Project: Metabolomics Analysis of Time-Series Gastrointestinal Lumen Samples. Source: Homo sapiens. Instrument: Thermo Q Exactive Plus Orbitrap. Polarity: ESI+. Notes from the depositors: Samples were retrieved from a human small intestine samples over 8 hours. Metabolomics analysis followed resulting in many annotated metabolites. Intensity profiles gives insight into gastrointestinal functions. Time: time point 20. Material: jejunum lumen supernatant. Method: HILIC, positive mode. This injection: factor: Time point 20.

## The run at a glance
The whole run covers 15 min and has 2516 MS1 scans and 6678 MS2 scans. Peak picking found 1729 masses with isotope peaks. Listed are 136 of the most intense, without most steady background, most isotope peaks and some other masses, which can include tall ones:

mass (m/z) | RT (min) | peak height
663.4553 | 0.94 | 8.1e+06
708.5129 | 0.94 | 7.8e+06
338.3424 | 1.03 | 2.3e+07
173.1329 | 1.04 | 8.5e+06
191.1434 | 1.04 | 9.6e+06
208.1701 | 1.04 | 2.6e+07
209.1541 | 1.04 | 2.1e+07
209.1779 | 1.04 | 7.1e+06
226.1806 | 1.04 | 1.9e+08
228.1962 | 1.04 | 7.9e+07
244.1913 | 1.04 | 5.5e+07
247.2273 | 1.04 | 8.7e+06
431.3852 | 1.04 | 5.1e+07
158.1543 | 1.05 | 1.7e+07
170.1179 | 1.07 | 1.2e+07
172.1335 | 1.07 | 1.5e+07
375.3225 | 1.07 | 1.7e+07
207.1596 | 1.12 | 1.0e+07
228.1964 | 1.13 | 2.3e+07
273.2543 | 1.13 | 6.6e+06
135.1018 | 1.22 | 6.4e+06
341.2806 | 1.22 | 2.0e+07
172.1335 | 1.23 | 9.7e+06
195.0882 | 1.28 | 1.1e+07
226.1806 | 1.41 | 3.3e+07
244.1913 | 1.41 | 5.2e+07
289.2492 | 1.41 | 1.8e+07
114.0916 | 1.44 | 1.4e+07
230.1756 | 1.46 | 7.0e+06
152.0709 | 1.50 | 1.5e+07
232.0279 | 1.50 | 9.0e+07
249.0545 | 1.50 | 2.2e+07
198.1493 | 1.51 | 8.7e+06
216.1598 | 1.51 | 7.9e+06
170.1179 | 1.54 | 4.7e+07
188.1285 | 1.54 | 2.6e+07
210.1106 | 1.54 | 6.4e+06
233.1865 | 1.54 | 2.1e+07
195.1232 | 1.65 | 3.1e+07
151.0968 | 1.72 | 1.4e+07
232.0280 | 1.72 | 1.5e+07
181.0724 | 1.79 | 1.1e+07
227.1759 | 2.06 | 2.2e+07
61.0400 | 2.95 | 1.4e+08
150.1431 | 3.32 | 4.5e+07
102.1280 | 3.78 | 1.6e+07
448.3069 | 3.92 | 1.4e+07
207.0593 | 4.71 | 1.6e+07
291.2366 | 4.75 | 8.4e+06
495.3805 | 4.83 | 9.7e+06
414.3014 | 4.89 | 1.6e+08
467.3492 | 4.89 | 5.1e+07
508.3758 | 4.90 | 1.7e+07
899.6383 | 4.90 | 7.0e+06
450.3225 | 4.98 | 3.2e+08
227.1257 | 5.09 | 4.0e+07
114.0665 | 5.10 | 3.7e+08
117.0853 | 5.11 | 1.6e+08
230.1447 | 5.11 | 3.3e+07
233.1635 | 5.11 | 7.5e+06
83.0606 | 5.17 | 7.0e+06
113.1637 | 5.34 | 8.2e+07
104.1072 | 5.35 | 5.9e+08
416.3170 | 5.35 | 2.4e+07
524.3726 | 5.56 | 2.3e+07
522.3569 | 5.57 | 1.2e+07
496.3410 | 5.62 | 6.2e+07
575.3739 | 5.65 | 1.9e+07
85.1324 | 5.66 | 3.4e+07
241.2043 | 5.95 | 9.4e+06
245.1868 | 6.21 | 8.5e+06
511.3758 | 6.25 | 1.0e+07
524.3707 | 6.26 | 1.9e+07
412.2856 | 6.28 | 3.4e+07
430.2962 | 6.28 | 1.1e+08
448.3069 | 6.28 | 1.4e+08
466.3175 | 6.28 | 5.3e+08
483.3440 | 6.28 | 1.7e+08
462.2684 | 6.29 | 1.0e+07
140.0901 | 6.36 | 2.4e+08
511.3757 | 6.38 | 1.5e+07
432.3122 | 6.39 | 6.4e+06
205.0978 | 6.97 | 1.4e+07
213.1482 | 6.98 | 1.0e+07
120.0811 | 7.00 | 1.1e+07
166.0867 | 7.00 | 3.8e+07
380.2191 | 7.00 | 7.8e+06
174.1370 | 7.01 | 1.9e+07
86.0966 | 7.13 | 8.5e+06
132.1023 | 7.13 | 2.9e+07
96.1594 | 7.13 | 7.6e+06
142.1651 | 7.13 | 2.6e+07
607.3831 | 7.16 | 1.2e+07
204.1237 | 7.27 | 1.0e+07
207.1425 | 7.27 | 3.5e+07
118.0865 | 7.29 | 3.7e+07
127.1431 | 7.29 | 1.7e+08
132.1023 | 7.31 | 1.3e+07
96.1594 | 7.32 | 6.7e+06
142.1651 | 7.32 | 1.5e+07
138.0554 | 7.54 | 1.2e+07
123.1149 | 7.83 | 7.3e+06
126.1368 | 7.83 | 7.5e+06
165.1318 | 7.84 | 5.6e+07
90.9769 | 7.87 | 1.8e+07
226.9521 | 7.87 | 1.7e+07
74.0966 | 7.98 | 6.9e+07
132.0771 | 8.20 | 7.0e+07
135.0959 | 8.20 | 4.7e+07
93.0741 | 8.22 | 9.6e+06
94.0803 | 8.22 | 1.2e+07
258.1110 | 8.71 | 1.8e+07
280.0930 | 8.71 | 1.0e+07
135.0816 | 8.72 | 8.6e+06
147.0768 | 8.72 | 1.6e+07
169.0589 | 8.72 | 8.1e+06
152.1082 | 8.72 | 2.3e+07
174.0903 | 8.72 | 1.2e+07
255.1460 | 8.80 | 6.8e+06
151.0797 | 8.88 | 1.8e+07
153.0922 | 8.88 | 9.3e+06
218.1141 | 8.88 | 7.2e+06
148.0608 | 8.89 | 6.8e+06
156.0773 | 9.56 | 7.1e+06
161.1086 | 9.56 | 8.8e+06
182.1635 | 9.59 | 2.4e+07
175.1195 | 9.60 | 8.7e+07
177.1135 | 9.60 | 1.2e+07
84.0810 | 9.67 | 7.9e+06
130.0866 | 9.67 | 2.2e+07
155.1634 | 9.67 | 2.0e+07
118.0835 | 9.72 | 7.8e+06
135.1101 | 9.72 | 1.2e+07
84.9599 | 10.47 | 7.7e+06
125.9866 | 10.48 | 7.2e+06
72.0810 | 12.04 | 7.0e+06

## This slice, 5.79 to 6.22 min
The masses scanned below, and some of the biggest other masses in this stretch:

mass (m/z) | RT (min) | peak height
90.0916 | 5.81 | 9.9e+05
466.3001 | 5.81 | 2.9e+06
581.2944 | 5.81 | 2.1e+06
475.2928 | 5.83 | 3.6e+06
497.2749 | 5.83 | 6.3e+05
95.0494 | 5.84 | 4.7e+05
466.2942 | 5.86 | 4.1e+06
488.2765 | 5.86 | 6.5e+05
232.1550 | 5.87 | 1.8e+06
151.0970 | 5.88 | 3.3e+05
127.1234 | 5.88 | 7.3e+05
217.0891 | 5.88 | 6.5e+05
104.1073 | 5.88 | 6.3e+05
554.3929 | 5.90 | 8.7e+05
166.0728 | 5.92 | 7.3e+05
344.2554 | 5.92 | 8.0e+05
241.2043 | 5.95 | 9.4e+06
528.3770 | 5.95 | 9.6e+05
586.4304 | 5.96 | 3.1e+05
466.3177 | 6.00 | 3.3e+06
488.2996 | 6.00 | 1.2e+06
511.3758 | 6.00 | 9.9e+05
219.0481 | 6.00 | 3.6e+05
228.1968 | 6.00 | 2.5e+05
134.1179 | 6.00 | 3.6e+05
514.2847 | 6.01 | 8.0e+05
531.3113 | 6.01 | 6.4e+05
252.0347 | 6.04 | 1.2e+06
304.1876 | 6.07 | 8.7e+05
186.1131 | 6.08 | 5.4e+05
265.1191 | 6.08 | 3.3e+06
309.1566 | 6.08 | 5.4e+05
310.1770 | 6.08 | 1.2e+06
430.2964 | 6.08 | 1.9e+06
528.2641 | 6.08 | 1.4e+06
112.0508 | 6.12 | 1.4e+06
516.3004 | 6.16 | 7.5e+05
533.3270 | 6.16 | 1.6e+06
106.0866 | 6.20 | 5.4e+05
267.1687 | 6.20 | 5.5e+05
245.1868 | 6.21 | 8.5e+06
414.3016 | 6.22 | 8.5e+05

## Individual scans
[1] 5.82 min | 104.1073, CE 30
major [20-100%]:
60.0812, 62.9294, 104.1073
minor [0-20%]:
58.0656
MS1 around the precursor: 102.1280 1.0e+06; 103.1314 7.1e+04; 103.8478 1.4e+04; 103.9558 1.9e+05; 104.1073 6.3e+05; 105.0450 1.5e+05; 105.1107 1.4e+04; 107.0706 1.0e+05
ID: The ion is C5H14NO+. May be an in-source fragment.

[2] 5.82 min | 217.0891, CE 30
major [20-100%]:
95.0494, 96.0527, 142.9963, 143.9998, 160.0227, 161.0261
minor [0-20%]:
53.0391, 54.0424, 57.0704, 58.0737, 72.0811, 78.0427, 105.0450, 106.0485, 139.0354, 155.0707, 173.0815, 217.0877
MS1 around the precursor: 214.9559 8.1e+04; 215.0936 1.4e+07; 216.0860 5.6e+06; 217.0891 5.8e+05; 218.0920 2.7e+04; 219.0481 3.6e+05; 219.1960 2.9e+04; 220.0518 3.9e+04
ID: Reads as magnesium adduct ion (MgC4H16N3O4Na+).

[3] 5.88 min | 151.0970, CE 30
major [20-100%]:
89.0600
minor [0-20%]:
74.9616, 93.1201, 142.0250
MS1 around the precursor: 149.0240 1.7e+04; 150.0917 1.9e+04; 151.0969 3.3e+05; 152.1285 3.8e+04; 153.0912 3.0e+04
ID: C6H15O4+; most likely C6H14O4 as [M+H]+. No structure assigned.
Possible structures for C6H14O4 [M+H]+ (probability): Triethylene glycol, OCCOCCOCCO: 0.41; other: 0.59
Peaks: 89.0600: C4H9O2+ loss of C2H6O2

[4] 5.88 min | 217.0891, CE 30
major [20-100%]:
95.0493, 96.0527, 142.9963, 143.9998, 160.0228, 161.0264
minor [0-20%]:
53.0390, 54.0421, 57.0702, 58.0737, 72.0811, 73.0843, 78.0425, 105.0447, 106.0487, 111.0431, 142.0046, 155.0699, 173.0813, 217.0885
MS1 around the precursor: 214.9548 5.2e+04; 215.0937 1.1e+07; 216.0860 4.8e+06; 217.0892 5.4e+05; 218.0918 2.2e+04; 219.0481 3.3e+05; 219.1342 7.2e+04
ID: Reads as magnesium adduct ion (MgC4H16N3O4Na+).

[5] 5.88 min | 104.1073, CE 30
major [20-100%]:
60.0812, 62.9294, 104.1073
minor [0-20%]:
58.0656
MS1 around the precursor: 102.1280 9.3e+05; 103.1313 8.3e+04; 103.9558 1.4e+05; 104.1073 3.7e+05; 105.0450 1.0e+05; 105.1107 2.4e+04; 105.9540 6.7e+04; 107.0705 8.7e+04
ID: The ion is C5H14NO+. May be an in-source fragment.

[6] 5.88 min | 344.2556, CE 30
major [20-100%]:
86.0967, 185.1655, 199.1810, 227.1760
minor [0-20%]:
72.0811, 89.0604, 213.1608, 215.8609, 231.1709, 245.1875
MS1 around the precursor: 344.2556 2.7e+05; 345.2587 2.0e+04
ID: [M+H]+ of C17H33N3O4; a weak lead is Val-Leu-Ile, CCC(C)C(NC(=O)C(CC(C)C)NC(=O)C(N)C(C)C)C(=O)O or something close to it. Likely class: Polypeptides.
Peaks: 245.1875: C12H25N2O3+ loss of C5H9NO; 231.1709: C11H23N2O3+ loss of C6H11NO; 227.1760: C12H23N2O2+ loss of C5H11NO2; 213.1608: C11H21N2O2+ loss of C6H13NO2; 199.1810: C11H23N2O+ loss of C6H11NO3; 185.1655: C10H21N2O+ loss of C7H13NO3; 86.0967: C5H12N+; 72.0811: C4H10N+

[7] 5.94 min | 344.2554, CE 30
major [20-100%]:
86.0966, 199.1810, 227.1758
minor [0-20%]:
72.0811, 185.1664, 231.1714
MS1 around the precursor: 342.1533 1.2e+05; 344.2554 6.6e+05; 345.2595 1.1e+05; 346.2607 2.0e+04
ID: C17H34N3O4+; most likely C17H33N3O4 as [M+H]+. No structure assigned.
Possible structures for C17H33N3O4 [M+H]+ (probability): Ile-Ile-Val, CCC(C)C(N)C(=O)NC(C(=O)NC(C(=O)O)C(C)C)C(C)CC: 0.18; Leu-Ile-Val, CCC(C)C(NC(=O)C(N)CC(C)C)C(=O)NC(C(=O)O)C(C)C: 0.07; Ile-Leu-Val, CCC(C)C(N)C(=O)NC(CC(C)C)C(=O)NC(C(=O)O)C(C)C: 0.07; Leu-Leu-Val, CC(C)CC(N)C(=O)NC(CC(C)C)C(=O)NC(C(=O)O)C(C)C: 0.05; other: 0.63
Peaks: 231.1714: C11H23N2O3+ loss of C6H11NO; 227.1758: C12H23N2O2+ loss of C5H11NO2; 199.1810: C11H23N2O+ loss of C6H11NO3; 86.0966: C5H12N+

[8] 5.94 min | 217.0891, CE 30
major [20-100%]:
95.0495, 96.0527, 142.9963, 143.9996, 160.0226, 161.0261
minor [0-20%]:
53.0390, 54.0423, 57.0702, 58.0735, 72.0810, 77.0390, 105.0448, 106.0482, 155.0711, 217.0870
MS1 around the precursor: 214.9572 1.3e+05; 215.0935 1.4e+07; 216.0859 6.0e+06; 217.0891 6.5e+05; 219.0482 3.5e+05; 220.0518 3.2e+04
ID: Reads as magnesium adduct ion (MgC4H16N3O4Na+).

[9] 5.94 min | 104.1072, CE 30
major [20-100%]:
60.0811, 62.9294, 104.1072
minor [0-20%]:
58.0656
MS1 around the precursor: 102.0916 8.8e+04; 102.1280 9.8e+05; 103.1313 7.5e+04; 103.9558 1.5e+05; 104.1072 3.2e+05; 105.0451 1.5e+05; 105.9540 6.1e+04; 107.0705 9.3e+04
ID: Choline, C[N+](C)(C)CCO; C5H14NO, [M]+. No standard was run.

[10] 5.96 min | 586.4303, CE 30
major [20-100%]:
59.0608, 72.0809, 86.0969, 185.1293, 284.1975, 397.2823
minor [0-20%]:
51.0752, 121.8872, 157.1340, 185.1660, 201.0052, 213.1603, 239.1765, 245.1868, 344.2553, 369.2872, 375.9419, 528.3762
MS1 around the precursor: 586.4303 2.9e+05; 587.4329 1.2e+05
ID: Fragments with one fitting formula: 157.1340 C8H17N2O+, 86.0969 C5H12N+, 72.0809 C4H10N+, 59.0608 C2H7N2+.

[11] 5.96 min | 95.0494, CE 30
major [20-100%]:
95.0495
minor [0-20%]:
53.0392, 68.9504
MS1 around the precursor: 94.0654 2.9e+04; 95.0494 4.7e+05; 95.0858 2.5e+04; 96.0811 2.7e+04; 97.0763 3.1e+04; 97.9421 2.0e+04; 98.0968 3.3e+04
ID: Tentatively Phenol, Oc1ccccc1 (C6H6O, [M+H]+). A better scan would help confirm this.
Possible structures for C6H6O [M+H]+ (probability): Phenol, Oc1ccccc1: 0.64; bicyclo[2.2.0]hex-5-en-2-one, O=C1CC2C=CC12: 0.03; other: 0.33
Peaks: 95.0495: C6H7O+ precursor; 53.0392: C4H5+ loss of C2H2O

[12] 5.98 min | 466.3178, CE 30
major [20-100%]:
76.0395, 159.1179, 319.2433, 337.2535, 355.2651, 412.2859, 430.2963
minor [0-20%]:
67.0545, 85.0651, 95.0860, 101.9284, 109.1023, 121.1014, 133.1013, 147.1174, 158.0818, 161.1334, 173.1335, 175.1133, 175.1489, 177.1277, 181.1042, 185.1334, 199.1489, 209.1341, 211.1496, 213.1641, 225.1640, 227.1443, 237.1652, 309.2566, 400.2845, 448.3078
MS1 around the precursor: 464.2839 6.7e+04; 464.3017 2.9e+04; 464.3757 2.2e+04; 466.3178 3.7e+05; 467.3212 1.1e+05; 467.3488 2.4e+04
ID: Tentatively glycohyocholic acid, CC(CCC(=O)NCC(=O)O)C1CCC2C3C(O)C(O)C4CC(O)CCC4(C)C3CCC12C (C26H43NO6, [M+H]+). Likely class: Steroids and steroid derivatives.
Possible structures for C26H43NO6 [M+H]+ (probability): glycohyocholic acid, CC(CCC(=O)NCC(=O)O)C1CCC2C3C(O)C(O)C4CC(O)CCC4(C)C3CCC12C: 0.68; other: 0.32
Peaks: 448.3078: C26H42NO5+ loss of H2O; 430.2963: C26H40NO4+ loss of 2 H2O; 412.2859: C26H38NO3+ loss of 3 H2O; 400.2845: C25H38NO3+; 355.2651: C24H35O2+; 337.2535: C24H33O+; 319.2433: C24H31+; 227.1443: C16H19O+; 213.1641: C16H21+; 211.1496: C16H19+; 199.1489: C15H19+; 185.1334: C14H17+; 173.1335: C13H17+; 161.1334: C12H17+; 159.1179: C12H15+; 158.0818: C7H12NO3+; 147.1174: C11H15+; 133.1013: C10H13+; 85.0651: C5H9O+; 76.0395: C2H6NO2+

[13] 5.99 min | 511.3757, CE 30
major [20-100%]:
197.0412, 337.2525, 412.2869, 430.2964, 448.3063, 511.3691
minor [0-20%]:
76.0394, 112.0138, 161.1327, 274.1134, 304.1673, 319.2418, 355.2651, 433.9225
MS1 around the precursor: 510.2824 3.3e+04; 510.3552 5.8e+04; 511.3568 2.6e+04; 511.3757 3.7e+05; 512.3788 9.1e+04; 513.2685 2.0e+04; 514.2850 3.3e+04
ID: C28H51N2O6+; most likely C28H47NO6 as [M+NH4]+. No structure assigned. A better scan would help confirm this.
Possible structures for C28H47NO6 [M+NH4]+ (probability): CCOC(=O)CNC(=O)CCC(C)C1CCC2C3C(O)CC4CC(O)CCC4(C)C3CC(O)C12C: 0.29; other: 0.71
Peaks: 448.3063: C26H42NO5+; 430.2964: C26H40NO4+; 412.2869: C26H38NO3+; 161.1327: C12H17+; 76.0394: C2H6NO2+

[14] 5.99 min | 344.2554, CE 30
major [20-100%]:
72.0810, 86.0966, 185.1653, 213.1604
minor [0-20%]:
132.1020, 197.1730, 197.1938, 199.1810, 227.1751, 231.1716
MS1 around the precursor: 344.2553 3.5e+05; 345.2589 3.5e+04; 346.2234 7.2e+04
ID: [M+H]+ of C17H33N3O4; a weak lead is Val-Leu-Ile, CCC(C)C(NC(=O)C(CC(C)C)NC(=O)C(N)C(C)C)C(=O)O or something close to it. Likely class: Polypeptides.
Peaks: 231.1716: C11H23N2O3+ loss of C6H11NO; 213.1604: C11H21N2O2+ loss of C6H13NO2; 199.1810: C11H23N2O+ loss of C6H11NO3; 185.1653: C10H21N2O+ loss of C7H13NO3; 86.0966: C5H12N+; 72.0810: C4H10N+

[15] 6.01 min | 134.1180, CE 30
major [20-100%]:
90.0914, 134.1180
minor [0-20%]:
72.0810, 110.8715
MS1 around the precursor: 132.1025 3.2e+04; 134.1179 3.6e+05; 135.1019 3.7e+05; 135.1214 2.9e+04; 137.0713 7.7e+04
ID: C6H16NO2+; most likely C6H15NO2 as [M+H]+. No structure assigned.
Possible structures for C6H16NO2 [M]+ (probability): bis(2-hydroxyethyl)-dimethylazanium, C[N+](C)(CCO)CCO: 0.12; 1-hydroxyethyl-(2-hydroxyethyl)-dimethylazanium, CC(O)[N+](C)(C)CCO: 0.03; other: 0.85
Peaks: 134.1180: C6H16NO2+ precursor; 90.0914: C4H12NO+ loss of C2H4O; 72.0810: C4H10N+ loss of C2H6O2

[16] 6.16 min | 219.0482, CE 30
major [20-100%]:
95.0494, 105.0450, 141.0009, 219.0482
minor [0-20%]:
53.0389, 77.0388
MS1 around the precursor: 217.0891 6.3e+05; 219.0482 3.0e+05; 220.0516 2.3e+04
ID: The ion is C12H11O2S+. Likely class: Benzene and substituted derivatives.
Peaks: 219.0482: C12H11O2S+ precursor; 141.0009: C6H5O2S+ loss of C6H6; 95.0494: C6H7O+ loss of C6H4OS; 53.0389: C4H5+ loss of C8H6O2S

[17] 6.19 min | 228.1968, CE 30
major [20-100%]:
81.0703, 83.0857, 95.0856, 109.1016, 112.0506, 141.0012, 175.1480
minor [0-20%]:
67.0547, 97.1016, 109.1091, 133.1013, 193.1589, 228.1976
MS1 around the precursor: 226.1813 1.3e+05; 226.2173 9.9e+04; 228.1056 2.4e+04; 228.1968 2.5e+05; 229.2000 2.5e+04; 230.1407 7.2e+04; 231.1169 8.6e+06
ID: The ion is C13H26NO2+.
Peaks: 228.1976: C13H26NO2+ precursor; 193.1589: C13H21O+ loss of H2O + NH3; 175.1480: C13H19+ loss of 2 H2O + NH3; 133.1013: C10H13+; 109.1016: C8H13+ loss of C5H13NO2; 97.1016: C7H13+ loss of C6H13NO2; 95.0856: C7H11+ loss of C6H15NO2; 83.0857: C6H11+ loss of C7H15NO2; 81.0703: C6H9+ loss of C7H17NO2; 67.0547: C5H7+ loss of C8H19NO2

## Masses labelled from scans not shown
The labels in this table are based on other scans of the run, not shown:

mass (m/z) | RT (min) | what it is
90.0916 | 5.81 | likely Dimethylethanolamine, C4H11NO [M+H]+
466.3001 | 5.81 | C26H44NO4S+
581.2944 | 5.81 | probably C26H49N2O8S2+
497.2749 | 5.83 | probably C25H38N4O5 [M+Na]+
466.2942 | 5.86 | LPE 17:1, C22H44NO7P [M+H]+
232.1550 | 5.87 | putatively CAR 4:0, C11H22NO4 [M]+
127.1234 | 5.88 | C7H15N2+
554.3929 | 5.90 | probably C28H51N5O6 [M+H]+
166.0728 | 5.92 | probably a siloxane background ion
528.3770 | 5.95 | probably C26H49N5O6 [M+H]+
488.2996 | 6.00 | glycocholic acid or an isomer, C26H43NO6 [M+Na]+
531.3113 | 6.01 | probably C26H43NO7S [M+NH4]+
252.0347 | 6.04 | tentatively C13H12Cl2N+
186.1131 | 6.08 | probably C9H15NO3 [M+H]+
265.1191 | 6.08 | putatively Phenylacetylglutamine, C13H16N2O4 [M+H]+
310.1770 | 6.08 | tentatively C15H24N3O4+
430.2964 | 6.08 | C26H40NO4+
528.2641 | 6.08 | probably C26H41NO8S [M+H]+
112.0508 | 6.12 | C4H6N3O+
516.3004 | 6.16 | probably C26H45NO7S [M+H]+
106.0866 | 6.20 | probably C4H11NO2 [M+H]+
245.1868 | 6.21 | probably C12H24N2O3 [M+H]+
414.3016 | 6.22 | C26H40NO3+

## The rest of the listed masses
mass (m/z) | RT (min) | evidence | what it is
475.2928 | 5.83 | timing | probably [M+H]+ of the molecule that gives 497.2749 (C25H38N4O5)
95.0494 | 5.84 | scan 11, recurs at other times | tentatively Phenol, C6H6O [M+H]+ (perhaps background, or a peak's tail)
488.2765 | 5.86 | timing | probably [M+Na]+ of the molecule that gives 466.2942 (LPE 17:1)
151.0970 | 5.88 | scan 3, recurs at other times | probably C6H14O4 [M+H]+ (perhaps background, or a peak's tail)
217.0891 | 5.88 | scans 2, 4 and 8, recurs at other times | probably a magnesium adduct ion (perhaps background, or a peak's tail)
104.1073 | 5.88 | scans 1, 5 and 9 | likely Choline, C5H14NO [M]+
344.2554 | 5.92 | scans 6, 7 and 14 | tentatively Val-Leu-Ile or an isomer, C17H33N3O4 [M+H]+
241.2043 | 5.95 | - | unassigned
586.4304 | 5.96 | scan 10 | unassigned
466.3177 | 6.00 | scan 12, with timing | tentatively glycohyocholic acid, C26H43NO6 [M+H]+, though it may just be [M+H]+ of the molecule that gives 488.2996 (glycocholic acid or an isomer)
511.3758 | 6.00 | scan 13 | probably C28H47NO6 [M+NH4]+
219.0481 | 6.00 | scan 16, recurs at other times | C12H11O2S+ (perhaps background, or a peak's tail)
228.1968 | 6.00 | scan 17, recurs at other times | C13H26NO2+ (perhaps background, or a peak's tail)
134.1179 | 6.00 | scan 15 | probably C6H15NO2 [M+H]+
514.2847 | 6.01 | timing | probably [M+H]+ of the molecule that gives 531.3113 (C26H43NO7S)
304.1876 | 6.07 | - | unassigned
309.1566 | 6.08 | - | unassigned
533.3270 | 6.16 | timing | probably [M+NH4]+ of the molecule that gives 516.3004 (C26H45NO7S)
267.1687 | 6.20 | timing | probably [M+Na]+ of the molecule that gives 245.1868 (C12H24N2O3)

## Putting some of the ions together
- At 5.83 min, 2 masses probably come from one molecule, C25H38N4O5: 497.2749 [M+Na]+ and 475.2928 [M+H]+.
- At 5.86 min, 2 masses probably come from one molecule, LPE 17:1 (C22H44NO7P): 466.2942 [M+H]+ and 488.2765 [M+Na]+.
- At 6.01 min, 2 masses probably come from one molecule, C26H43NO7S: 531.3113 [M+NH4]+ and 514.2847 [M+H]+.
- At 6.16 min, 2 masses probably come from one molecule, C26H45NO7S: 516.3004 [M+H]+ and 533.3270 [M+NH4]+.
- At 6.21 min, 2 masses probably come from one molecule, C12H24N2O3: 245.1868 [M+H]+ and 267.1687 [M+Na]+.